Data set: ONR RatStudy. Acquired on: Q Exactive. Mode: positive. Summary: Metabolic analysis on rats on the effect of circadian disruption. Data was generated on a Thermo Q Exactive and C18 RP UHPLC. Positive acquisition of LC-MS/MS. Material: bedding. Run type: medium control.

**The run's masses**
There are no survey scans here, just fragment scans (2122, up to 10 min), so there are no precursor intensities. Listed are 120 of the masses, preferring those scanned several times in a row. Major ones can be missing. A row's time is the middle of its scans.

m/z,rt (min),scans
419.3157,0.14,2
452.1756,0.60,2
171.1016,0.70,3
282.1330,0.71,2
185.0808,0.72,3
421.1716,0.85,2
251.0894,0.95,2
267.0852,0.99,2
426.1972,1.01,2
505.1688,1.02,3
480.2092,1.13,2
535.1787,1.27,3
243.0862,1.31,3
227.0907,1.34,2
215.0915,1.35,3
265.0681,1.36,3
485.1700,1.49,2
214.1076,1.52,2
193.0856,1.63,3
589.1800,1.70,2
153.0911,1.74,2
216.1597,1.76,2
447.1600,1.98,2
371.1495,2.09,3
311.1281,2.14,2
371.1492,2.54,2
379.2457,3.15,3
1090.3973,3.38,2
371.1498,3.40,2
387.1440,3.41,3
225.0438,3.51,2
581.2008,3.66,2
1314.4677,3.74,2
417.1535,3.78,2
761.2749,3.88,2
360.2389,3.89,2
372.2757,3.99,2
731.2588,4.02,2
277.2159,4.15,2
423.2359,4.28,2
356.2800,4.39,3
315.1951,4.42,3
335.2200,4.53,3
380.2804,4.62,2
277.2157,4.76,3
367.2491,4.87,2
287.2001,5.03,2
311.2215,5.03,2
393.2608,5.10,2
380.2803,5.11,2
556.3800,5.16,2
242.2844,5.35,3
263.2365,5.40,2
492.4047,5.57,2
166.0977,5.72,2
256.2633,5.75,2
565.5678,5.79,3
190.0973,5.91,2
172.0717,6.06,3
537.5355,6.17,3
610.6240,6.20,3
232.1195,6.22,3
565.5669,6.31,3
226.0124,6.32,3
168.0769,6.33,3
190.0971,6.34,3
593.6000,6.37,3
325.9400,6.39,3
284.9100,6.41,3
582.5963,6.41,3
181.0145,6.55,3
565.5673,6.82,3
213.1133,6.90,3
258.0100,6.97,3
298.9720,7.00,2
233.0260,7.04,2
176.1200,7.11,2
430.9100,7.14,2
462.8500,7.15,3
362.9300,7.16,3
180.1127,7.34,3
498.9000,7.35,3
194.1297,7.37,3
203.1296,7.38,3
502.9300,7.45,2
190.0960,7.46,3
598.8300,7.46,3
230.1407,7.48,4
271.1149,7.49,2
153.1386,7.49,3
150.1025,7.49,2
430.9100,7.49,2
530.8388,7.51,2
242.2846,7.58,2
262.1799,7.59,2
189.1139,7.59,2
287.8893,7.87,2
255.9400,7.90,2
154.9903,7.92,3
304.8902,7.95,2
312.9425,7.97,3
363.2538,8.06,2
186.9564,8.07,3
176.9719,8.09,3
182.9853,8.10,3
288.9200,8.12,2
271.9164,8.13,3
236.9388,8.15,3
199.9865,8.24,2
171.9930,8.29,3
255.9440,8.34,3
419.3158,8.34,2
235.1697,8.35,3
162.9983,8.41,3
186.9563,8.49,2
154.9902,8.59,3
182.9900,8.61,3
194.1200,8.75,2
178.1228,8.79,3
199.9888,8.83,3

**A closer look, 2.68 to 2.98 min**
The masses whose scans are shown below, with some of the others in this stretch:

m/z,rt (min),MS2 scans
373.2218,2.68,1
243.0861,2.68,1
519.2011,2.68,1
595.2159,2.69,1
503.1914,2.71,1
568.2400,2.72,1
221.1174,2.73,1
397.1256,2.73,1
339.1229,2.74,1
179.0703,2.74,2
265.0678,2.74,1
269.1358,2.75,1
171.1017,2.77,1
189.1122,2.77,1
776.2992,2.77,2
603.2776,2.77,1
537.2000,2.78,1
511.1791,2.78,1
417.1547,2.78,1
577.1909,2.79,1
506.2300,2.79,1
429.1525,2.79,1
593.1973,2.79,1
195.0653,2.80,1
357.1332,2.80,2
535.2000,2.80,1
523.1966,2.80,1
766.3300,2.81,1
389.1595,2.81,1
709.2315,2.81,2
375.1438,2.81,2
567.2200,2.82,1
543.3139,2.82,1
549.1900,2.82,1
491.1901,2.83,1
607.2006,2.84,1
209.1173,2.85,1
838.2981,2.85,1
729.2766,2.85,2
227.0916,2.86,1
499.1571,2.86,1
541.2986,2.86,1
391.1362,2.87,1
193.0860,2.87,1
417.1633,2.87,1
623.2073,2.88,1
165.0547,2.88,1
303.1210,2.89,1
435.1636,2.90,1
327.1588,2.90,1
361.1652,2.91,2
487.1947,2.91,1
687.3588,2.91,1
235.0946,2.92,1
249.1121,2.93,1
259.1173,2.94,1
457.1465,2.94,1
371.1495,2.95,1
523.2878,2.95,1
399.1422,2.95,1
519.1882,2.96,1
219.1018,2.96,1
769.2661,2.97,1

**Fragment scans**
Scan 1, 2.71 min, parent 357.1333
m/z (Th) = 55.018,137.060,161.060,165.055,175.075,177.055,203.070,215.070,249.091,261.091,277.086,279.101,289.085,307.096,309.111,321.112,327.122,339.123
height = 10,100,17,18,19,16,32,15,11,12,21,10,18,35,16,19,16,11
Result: Peaks explained: 307.096 C19H15O4+, 137.060 C8H9O2+. Composition C20H21O6+; not identified further. (p = 1.00)

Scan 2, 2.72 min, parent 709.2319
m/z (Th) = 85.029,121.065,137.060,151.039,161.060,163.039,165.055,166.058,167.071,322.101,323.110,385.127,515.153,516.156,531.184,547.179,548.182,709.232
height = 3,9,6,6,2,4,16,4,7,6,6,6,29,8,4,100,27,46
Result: Assigned product ions: 515.153 C24H28NaO11+, 165.055 C9H9O3+. C31H42O17, [M+Na]+: Nuezhenide or an isomer (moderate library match). CC=C1C(OC2OC(CO)C(O)C(O)C2O)OC=C(C(=O)OC)C1CC(=O)OCC1OC(OCCc2ccc(O)cc2)C(O)C(O)C1O

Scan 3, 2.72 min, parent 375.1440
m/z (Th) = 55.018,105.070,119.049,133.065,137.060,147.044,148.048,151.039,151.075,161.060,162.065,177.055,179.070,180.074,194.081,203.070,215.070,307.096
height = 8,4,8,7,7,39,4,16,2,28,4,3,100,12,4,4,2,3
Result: Assigned ions: 179.070 C10H11O3+, 161.060 C10H9O2+, 151.039 C8H7O3+, 147.044 C9H7O2+. Ion C20H23O7+, likely [M+H]+ of C20H22O7; structure open. (p = 0.81)

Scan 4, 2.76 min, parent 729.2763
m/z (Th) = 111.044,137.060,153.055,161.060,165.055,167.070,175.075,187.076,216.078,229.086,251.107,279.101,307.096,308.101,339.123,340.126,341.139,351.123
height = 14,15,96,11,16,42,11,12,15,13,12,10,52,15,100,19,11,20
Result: Fragments: 339.123 C20H19O5+, 307.096 C19H15O4+, 167.070 C9H11O3+, 153.055 C8H9O3+. Composition C37H45O15+; not identified further. (p = 0.92)

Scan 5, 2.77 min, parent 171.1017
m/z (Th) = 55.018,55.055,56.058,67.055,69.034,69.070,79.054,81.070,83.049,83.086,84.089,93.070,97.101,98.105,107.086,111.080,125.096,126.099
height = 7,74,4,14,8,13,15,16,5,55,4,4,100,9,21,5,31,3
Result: Peaks explained: 97.101 C7H13+, 83.086 C6H11+, 55.055 C4H7+. Composition C9H15O3+; not identified further. (p = 1.00)

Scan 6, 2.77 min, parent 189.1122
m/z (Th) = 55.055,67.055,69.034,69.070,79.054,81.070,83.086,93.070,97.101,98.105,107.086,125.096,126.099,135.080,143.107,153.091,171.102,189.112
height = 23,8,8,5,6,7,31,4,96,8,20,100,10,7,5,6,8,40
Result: Level 2: Azelaic acid | C9H16O4 | [M+H]+ | O=C(O)CCCCCCCC(=O)O Shorthand FA 9:1;O2. A positional isomer or stereoisomer could give the same spectrum.

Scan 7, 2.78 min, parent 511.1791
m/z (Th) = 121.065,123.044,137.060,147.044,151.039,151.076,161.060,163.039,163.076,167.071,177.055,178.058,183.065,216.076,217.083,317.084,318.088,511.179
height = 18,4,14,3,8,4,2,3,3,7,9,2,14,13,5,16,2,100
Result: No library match. No formula scored well.

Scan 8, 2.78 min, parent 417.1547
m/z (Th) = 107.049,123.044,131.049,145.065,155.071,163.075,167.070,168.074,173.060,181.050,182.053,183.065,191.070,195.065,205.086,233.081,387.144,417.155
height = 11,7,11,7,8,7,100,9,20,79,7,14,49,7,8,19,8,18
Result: Fragment formulas: 233.081 C13H13O4+, 191.070 C11H11O3+, 183.065 C9H11O4+, 181.050 C9H9O4+, 173.060 C11H9O2+, 167.070 C9H11O3+. Composition C22H25O8+; not identified further. (p = 1.00) Likely class: Furanoid lignans.

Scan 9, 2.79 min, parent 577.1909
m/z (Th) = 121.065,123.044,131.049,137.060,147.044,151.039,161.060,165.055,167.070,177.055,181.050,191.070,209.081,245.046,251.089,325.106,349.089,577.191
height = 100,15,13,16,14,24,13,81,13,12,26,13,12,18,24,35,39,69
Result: Assigned product ions: 325.106 C19H17O5+, 181.050 C9H9O4+, 165.055 C9H9O3+, 121.065 C8H9O+. Tentative composition C28H33O13+. (p = 0.57)

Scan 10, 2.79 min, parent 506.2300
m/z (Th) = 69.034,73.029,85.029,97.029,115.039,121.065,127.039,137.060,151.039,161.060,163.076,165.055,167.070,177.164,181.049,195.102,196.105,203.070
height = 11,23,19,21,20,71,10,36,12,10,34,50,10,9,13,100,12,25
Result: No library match. No formula scored well. Fragments with one fitting formula: 115.039 C5H7O3+, 97.029 C5H5O2+, 85.029 C4H5O2+, 73.029 C3H5O2+, 69.034 C4H5O+.

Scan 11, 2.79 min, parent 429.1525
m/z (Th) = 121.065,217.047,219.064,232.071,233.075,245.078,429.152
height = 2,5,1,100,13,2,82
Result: Tentatively COc1cc(C(O)C(CO)Oc2c(OC)cc(C=CCO)cc2OC)ccc1O (C21H26O8, [M+Na]+). (p = 0.60).
Candidates for C21H26O8 [M+Na]+, with the chance of each: 0.60 COc1cc(C(O)C(CO)Oc2c(OC)cc(C=CCO)cc2OC)ccc1O; 0.04 COc1ccc(C(O)C(CO)Oc2c(OC)cc(C=CCO)cc2OC)cc1O; 0.36 other

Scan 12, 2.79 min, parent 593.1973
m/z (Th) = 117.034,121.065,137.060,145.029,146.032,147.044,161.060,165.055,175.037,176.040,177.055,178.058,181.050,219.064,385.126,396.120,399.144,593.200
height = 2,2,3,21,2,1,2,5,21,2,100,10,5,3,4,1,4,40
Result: Tentative composition C30H34NaO11+. This scan alone may not settle the call. (p = 0.60)

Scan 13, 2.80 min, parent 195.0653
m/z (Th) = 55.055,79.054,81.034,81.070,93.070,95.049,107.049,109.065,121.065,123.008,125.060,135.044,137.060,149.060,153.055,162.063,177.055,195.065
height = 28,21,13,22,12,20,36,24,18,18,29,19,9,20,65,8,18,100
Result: Fragment formulas: 153.055 C8H9O3+, 107.049 C7H7O+. Composition C10H11O4+; not identified further. (p = 1.00)

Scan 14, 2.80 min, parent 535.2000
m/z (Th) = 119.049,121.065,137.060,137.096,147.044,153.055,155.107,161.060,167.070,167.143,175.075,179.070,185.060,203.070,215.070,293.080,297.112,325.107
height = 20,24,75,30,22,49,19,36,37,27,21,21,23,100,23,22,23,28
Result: Fragment formulas: 203.070 C12H11O3+, 167.070 C9H11O3+, 153.055 C8H9O3+, 137.060 C8H9O2+. Tentative composition C30H31O9+. (p = 0.81).
Candidates for C30H30O9 [M+H]+, with the chance of each: 0.20 COc1cc(C2Oc3c(OC)cc(C4Oc5c(OC)cc(C=CC=O)cc5C4CO)cc3C2CO)ccc1O; 0.80 other

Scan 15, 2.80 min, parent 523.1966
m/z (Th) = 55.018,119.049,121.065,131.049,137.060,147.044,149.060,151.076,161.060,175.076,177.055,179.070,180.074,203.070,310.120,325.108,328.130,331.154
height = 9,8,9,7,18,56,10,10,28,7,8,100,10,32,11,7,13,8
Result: Fragments: 203.070 C12H11O3+, 179.070 C10H11O3+, 161.060 C10H9O2+, 149.060 C9H9O2+, 147.044 C9H7O2+, 137.060 C8H9O2+. Composition C29H31O9+; not identified further. (p = 0.95)

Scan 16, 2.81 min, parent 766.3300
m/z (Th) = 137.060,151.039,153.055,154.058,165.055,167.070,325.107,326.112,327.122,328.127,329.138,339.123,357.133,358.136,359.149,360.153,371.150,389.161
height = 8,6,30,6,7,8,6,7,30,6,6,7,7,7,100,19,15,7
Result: Assigned ions: 359.149 C20H23O6+, 153.055 C8H9O3+. Ion C37H52NO16+, likely [M+NH4]+ of C37H48O16; structure open. (p = 0.98)

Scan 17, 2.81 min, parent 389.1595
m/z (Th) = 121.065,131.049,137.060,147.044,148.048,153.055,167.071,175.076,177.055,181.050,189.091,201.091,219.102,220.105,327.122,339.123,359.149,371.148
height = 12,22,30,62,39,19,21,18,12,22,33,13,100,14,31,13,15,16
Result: Fragments: 219.102 C13H15O3+, 147.044 C9H7O2+. Likely Medioresil, COc1cc(C2OCC3C(c4cc(OC)c(O)c(OC)c4)OCC23)ccc1O or a close isomer (C21H24O7, [M+H]+). (p = 0.82).
Candidates for C21H24O7 [M+H]+, with the chance of each: 0.35 Medioresil, COc1cc(C2OCC3C(c4cc(OC)c(O)c(OC)c4)OCC23)ccc1O; 0.03 COc1cc(C2OCC3C(c4cc(O)c(OC)c(OC)c4)OCC23)ccc1O; 0.03 Simulanol, COc1cc(C2Oc3c(OC)cc(C=CCO)cc3C2CO)cc(OC)c1O; 0.59 other

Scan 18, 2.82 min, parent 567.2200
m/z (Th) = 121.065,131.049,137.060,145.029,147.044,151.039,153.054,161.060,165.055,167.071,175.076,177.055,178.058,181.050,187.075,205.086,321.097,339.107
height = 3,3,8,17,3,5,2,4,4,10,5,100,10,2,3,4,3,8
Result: Assigned ions: 177.055 C10H9O3+, 145.029 C9H5O2+. Ion C31H35O10+; neutral C31H34O10, RDBE 15; structure open.

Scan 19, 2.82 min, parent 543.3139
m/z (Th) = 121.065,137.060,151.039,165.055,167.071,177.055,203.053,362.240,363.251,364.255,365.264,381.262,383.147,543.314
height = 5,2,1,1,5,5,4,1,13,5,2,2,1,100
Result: Assigned product ions: 363.251 C20H36NaO4+, 121.065 C8H9O+. Ion C26H48NaO10+, likely [M+Na]+ of C26H48O10; structure open. (p = 0.95)

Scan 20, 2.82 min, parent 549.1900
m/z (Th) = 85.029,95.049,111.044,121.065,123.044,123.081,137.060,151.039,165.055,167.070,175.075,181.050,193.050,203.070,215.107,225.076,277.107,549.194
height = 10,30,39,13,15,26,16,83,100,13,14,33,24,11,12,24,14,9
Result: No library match. Candidate ion formulas, none certain: C34H29O7+ 0.40. Fragments with one fitting formula: 123.044 C7H7O2+, 85.029 C4H5O2+.

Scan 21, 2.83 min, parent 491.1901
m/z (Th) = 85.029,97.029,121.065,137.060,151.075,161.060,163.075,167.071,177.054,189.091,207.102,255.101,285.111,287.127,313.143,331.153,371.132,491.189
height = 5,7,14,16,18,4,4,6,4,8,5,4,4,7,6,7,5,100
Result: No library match. Candidate ion formulas, none certain: C25H31O10+ 0.57. Under C25H31O10+: peaks explained: 151.075 C9H11O2+, 137.060 C8H9O2+.

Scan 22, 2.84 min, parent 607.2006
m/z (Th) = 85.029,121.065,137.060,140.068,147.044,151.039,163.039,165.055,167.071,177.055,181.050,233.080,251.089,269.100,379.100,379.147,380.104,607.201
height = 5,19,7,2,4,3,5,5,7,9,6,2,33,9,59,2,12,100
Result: Assigned product ions: 379.100 C16H20NaO9+, 251.089 C11H16NaO5+, 121.065 C8H9O+. Tentative composition C27H36NaO14+. (p = 0.88)

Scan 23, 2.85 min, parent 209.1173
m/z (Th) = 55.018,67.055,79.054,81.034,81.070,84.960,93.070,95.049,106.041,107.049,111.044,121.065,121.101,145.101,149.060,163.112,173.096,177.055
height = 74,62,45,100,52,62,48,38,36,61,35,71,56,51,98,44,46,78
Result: Assigned product ions: 149.060 C9H9O2+, 81.034 C5H5O+. A weak lead: FA 12:3;O2, C12H18O4, [M+H-H2O]+. (p = 0.70)

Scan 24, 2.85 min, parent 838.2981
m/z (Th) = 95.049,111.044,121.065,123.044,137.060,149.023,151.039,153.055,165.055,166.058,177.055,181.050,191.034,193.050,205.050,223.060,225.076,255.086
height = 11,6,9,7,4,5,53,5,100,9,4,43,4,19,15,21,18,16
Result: Assigned product ions: 225.076 C11H13O5+, 223.060 C11H11O5+, 193.050 C10H9O4+, 181.050 C9H9O4+, 165.055 C9H9O3+, 151.039 C8H7O3+. Ion C35H52NO22+, likely [M+NH4]+ of C35H48O22; structure open. (p = 0.99)

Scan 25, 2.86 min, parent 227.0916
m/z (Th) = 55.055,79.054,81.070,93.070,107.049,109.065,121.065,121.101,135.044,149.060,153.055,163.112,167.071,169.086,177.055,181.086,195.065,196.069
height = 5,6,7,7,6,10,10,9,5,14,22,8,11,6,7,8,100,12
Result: Fragment formulas: 195.065 C10H11O4+, 153.055 C8H9O3+. Ion C11H15O5+, likely [M+H]+ of C11H14O5; structure open. (p = 0.98)

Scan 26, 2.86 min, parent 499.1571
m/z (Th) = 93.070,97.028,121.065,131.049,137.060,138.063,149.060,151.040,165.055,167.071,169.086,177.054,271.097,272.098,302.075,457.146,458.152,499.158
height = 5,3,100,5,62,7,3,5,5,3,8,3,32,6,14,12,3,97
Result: Assigned ions: 457.146 C22H26NaO9+, 271.097 C16H15O4+, 137.060 C8H9O2+, 121.065 C8H9O+. Ion C24H28NaO10+, likely [M+Na]+ of C24H28O10; structure open. (p = 0.85)

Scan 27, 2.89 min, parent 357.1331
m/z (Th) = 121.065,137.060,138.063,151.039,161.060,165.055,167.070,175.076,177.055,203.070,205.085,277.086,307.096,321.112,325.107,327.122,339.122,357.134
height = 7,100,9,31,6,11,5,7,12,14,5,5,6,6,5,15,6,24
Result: Composition C20H21O6+; not identified further. (p = 1.00)

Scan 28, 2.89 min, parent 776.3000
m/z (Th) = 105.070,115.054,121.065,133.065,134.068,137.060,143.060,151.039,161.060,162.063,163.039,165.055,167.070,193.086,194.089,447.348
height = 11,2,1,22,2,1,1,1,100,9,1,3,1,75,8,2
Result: Assigned product ions: 193.086 C11H13O3+, 161.060 C10H9O2+, 133.065 C9H9O+. Tentative composition C34H50NO19+. (p = 0.51)

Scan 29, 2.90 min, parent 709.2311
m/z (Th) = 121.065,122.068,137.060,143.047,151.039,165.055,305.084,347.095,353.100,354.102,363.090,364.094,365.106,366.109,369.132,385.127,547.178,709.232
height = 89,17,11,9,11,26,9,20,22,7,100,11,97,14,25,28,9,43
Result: Assigned ions: 365.106 C12H22NaO11+, 363.090 C12H20NaO11+, 121.065 C8H9O+. Neutral formula C31H42O17 ([M+Na]+); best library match Excelside b, SMILES C1(O)C(O)C(CO)OC(OCC2OC(OC3OC=C(C(=O)OC)C(CC(=O)OCCc4ccc(O)cc4)C3=CC)C(O)C(O)C2O)C1O. Stereochemistry is not determined.

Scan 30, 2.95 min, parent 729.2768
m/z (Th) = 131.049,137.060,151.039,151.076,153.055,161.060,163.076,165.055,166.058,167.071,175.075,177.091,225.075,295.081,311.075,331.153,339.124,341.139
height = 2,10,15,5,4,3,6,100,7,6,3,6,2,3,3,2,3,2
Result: Tentative composition C37H45O15+. This scan alone may not settle the call. (p = 0.82)

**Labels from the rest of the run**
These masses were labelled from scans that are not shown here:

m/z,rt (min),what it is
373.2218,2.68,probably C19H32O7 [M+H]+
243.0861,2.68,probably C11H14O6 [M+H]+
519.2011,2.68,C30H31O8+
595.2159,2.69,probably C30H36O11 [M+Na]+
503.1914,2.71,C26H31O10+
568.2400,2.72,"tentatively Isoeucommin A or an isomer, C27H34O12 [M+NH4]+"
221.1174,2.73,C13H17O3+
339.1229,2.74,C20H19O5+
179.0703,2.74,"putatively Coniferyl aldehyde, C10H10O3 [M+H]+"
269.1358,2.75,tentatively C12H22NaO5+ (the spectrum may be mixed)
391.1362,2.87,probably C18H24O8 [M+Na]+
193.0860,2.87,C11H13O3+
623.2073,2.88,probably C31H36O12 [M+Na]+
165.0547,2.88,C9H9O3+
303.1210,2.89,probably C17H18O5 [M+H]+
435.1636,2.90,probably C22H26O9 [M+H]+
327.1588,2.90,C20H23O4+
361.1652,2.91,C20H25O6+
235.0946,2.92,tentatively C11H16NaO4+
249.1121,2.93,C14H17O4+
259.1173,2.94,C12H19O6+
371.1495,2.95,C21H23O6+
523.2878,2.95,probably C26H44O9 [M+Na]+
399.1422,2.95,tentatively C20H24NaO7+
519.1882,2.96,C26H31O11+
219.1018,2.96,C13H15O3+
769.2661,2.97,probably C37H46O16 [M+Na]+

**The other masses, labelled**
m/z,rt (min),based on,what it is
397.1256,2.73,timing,probably [M+Na]+ of the molecule that gives 375.1438 (C20H22O7)
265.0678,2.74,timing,probably [M+Na]+ of the molecule that gives 243.0861 (C11H14O6)
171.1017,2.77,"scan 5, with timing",probably [M+H-H2O]+ of the molecule that gives 189.1122 (putatively Azelaic acid)
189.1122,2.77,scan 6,"putatively Azelaic acid, C9H16O4 [M+H]+"
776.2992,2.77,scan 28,tentatively C34H50NO19+
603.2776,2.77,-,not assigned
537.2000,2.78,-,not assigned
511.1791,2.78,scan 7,not assigned
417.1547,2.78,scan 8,C22H25O8+
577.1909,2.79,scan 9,tentatively C28H33O13+
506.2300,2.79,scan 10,not assigned
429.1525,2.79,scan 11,"tentatively COc1cc(C(O)C(CO)Oc2c(OC)cc(C=CCO)cc2OC)ccc1O, C21H26O8 [M+Na]+"
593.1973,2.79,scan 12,tentatively C30H34NaO11+
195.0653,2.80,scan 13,C10H11O4+
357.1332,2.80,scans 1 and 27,C20H21O6+
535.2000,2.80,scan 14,tentatively C30H31O9+
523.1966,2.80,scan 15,C29H31O9+
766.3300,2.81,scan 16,probably C37H48O16 [M+NH4]+
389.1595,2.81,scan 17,"likely Medioresil or an isomer, C21H24O7 [M+H]+"
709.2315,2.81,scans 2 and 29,"putatively Excelside b or an isomer, C31H42O17 [M+Na]+"
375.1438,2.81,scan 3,probably C20H22O7 [M+H]+
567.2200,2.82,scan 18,C31H35O10+
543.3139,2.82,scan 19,probably C26H48O10 [M+Na]+
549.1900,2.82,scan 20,not assigned
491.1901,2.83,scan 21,not assigned
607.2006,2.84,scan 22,tentatively C27H36NaO14+
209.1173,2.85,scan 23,"tentatively FA 12:3;O2, C12H18O4 [M+H-H2O]+"
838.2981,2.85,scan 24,probably C35H48O22 [M+NH4]+
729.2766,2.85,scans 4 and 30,C37H45O15+
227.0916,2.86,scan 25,probably C11H14O5 [M+H]+
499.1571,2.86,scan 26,probably C24H28O10 [M+Na]+
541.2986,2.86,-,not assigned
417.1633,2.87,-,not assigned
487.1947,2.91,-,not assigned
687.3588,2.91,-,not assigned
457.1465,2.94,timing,probably [M+Na]+ of the molecule that gives 435.1636 (C22H26O9)

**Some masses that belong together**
- At 2.68 min, 2 masses probably come from one molecule, C11H14O6: 243.0861 [M+H]+ and 265.0678 [M+Na]+.
- At 2.77 min, 2 masses probably come from one molecule, putatively Azelaic acid (C9H16O4): 189.1122 [M+H]+ and 171.1017 [M+H-H2O]+.
- At 2.81 min, 2 masses probably come from one molecule, C20H22O7: 375.1438 [M+H]+ and 397.1256 [M+Na]+.
- At 2.90 min, 2 masses probably come from one molecule, C22H26O9: 435.1636 [M+H]+ and 457.1465 [M+Na]+.